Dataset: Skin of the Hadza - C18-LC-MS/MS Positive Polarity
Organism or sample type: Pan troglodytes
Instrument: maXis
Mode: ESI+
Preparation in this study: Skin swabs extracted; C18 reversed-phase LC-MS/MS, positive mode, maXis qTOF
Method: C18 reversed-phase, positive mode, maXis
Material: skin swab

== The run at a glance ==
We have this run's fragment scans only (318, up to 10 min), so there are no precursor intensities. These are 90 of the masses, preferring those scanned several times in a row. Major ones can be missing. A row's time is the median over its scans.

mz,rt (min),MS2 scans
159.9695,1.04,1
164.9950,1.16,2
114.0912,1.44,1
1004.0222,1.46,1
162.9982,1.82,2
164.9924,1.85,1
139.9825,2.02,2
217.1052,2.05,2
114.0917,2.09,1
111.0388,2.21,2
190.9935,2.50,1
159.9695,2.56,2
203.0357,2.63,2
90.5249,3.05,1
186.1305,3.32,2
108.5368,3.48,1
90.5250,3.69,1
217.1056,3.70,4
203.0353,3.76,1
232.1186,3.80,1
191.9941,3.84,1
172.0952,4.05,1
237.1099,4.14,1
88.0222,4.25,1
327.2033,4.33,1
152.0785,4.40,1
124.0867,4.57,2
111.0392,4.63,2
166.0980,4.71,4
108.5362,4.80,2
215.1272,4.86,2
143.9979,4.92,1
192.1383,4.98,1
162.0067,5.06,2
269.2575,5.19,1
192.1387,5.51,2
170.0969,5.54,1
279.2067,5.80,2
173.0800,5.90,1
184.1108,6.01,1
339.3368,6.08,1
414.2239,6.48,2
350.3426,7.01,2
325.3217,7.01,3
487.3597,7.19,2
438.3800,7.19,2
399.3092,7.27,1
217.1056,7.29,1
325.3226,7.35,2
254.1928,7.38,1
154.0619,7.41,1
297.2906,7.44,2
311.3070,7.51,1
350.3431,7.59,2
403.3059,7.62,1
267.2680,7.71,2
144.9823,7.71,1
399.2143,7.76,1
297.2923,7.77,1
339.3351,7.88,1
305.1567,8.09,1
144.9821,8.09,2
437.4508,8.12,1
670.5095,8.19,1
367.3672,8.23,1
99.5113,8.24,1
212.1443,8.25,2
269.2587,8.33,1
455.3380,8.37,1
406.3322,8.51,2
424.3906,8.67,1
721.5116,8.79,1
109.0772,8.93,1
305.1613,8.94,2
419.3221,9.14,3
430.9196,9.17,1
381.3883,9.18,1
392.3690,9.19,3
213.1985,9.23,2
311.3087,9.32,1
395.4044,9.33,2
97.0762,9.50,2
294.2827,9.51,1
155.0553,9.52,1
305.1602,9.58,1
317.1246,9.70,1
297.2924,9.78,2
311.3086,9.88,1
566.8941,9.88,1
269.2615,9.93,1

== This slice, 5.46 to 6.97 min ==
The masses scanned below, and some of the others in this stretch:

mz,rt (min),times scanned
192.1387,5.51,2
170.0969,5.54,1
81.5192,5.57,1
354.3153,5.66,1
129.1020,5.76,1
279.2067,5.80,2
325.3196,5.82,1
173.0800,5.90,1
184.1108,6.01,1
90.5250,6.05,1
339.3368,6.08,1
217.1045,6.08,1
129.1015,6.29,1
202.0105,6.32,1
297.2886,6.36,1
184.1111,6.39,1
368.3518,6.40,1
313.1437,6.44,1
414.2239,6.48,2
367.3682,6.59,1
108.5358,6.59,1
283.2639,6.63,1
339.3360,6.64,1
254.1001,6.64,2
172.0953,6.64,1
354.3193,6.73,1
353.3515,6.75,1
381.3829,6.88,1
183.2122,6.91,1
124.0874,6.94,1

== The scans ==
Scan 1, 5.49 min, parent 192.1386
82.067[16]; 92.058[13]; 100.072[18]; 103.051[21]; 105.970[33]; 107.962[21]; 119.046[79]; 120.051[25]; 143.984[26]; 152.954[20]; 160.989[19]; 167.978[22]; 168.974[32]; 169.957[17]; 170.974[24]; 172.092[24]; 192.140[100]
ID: Ion formula probably C12H18NO+. Much of the strong signal is not assigned to this ion.

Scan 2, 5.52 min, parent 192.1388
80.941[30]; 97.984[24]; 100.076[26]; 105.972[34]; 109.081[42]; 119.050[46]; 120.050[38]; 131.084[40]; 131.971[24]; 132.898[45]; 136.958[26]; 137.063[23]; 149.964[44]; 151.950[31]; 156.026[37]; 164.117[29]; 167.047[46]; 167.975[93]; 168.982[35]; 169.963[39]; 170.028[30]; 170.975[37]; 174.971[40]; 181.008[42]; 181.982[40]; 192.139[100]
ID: Assigned product ions: 119.050 C8H7O+, 100.076 C5H10NO+. Ion formula probably C12H18NO+. Much of the strong signal is not assigned to this ion.

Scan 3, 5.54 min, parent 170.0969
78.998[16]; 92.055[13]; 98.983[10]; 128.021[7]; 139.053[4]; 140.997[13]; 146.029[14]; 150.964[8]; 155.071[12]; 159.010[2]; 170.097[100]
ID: The ion is C12H12N+. This scan alone may not settle the call.

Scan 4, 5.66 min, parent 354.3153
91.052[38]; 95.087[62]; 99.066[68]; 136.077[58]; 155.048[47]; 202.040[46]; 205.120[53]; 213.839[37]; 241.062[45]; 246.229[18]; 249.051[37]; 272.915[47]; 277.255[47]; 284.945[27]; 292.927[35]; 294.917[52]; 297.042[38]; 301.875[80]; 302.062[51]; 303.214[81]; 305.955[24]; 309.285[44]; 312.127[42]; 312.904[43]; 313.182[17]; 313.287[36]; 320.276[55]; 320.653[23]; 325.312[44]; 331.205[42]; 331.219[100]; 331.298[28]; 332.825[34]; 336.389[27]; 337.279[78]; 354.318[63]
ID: Small ions: 136.077 C8H10NO+, 99.066 C3H7N4+. Possible markers: 136.077 (tyrosine immonium).

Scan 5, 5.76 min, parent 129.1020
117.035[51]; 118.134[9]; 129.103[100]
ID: Ion formula probably C6H13N2O+. This scan alone may not settle the call.

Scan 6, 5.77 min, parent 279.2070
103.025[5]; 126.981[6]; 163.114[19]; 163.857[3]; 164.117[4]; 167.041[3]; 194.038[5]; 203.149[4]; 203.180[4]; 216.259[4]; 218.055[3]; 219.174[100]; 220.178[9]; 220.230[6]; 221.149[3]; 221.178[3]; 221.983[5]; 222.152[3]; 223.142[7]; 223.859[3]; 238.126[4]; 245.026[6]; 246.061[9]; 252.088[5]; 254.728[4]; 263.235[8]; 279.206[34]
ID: Ion formula probably C16H27N2O2+.

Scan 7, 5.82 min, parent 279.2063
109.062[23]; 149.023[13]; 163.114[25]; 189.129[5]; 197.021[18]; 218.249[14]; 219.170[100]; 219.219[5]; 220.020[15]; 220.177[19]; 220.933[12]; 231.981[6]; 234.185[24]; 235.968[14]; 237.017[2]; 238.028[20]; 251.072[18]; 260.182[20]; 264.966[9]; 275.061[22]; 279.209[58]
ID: Precursor loses CH3NO to 234.185. Ion formula probably C16H27N2O2+. This scan alone may not settle the call. Much of the strong signal is not assigned to this ion.

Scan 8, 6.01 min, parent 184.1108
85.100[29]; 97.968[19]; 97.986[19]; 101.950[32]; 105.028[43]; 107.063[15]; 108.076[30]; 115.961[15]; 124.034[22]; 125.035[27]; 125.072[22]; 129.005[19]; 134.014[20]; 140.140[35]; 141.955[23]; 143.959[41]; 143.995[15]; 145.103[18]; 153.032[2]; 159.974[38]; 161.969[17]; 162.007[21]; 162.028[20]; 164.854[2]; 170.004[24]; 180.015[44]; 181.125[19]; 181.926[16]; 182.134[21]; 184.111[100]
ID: Small ions: 145.103 C11H13+, 125.072 C6H9N2O+.

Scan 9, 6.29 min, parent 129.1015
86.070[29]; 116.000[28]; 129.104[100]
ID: Ion formula probably C6H13N2O+. This scan alone may not settle the call.

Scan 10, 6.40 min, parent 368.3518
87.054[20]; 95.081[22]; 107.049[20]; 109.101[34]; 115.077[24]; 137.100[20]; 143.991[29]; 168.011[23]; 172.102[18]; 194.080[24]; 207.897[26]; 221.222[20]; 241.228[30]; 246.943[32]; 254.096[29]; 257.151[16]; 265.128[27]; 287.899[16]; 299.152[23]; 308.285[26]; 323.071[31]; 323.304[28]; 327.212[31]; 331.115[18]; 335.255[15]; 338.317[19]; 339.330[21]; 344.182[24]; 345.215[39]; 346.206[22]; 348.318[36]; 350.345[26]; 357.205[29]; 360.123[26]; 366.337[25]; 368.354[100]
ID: Ion formula probably C23H46NO2+. This scan alone may not settle the call. Much of the strong signal is not assigned to this ion.

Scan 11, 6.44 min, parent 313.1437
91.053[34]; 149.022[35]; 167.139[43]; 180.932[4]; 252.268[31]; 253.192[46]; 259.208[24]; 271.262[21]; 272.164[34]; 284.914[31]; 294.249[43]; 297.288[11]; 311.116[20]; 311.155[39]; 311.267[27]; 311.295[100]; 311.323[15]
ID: Assigned ions: 149.022 C8H5O3+, 91.053 C7H7+. Ion formula probably C19H21O4+. Much of the strong signal is not assigned to this ion.

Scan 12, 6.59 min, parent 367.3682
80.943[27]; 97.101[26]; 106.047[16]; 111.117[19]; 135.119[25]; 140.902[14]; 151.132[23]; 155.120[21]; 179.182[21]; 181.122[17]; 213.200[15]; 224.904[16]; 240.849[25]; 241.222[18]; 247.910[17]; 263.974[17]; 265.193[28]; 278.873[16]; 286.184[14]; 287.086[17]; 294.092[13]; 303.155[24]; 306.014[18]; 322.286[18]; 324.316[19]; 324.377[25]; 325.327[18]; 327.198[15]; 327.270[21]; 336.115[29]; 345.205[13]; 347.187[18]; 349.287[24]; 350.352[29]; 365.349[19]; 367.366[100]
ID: Small ions: 111.117 C8H15+, 97.101 C7H13+.

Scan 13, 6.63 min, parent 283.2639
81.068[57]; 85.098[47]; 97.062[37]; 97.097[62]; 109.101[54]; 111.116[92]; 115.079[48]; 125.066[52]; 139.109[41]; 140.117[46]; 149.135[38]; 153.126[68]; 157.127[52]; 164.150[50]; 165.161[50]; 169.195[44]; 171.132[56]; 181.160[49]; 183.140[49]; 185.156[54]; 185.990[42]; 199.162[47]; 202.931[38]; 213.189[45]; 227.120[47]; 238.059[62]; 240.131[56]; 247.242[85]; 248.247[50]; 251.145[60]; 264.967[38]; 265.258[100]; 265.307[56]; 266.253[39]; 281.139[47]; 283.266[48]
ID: Precursor loses 2 H2O to 247.242. Assigned product ions: 247.242 C18H31+, 111.116 C8H15+. The ion is C18H35O2+. Much of the strong signal is not assigned to this ion.

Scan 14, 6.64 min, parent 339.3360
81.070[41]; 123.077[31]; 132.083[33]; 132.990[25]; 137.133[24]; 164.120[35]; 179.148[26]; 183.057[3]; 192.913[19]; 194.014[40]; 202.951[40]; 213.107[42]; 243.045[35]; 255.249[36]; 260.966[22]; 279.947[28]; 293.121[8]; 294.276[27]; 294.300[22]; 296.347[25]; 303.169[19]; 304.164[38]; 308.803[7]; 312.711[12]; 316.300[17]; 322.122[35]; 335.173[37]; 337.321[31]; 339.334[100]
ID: Precursor loses C2H7N to 294.276. Small ions: 81.070 C6H9+.

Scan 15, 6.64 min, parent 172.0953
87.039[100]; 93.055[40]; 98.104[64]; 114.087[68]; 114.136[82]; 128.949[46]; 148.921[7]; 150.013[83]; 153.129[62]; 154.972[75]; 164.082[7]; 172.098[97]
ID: Small ions: 93.055 C3H9O3+.

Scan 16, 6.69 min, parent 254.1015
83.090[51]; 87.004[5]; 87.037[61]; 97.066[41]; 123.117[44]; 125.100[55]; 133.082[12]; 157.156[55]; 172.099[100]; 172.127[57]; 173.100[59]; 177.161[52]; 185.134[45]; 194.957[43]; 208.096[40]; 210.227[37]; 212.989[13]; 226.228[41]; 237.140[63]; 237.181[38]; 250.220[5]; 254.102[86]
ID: Precursor loses CH2O2 to 208.096. Small ions: 123.117 C9H15+.

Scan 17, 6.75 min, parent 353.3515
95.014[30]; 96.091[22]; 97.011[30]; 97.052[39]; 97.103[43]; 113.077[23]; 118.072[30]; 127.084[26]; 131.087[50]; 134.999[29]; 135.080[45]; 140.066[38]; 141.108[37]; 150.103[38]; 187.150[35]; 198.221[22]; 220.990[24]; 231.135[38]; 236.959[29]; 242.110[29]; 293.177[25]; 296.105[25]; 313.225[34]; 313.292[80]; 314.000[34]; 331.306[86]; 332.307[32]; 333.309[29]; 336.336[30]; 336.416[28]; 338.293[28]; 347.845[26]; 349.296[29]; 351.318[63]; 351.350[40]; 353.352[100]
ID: Small ions: 131.087 C10H11+, 95.014 C5H3O2+.

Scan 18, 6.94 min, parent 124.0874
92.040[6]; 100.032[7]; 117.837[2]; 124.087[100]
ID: Ion formula probably C6H10N3+.

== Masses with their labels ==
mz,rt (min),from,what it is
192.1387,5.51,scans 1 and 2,tentatively C12H18NO+ (the spectrum may be mixed)
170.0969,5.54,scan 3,probably C12H12N+
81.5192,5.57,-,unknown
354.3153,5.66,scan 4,unknown
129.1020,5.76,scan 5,tentatively C6H13N2O+
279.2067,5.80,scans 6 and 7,tentatively C16H27N2O2+
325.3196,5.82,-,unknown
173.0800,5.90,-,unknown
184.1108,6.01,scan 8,unknown
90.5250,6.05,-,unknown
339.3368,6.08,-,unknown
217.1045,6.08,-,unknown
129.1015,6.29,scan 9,tentatively C6H13N2O+
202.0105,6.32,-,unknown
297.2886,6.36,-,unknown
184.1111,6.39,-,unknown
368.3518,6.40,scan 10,tentatively C23H46NO2+ (the spectrum may be mixed)
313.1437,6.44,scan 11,tentatively C19H21O4+ (the spectrum may be mixed)
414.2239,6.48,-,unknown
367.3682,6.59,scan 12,unknown
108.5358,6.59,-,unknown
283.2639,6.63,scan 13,probably C18H35O2+ (the spectrum may be mixed)
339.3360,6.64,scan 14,unknown
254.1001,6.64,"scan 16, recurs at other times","unknown (perhaps background, or a peak's tail)"
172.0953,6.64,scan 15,unknown
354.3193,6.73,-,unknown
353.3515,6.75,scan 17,unknown
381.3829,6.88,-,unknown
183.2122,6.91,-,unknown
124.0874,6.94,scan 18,tentatively C6H10N3+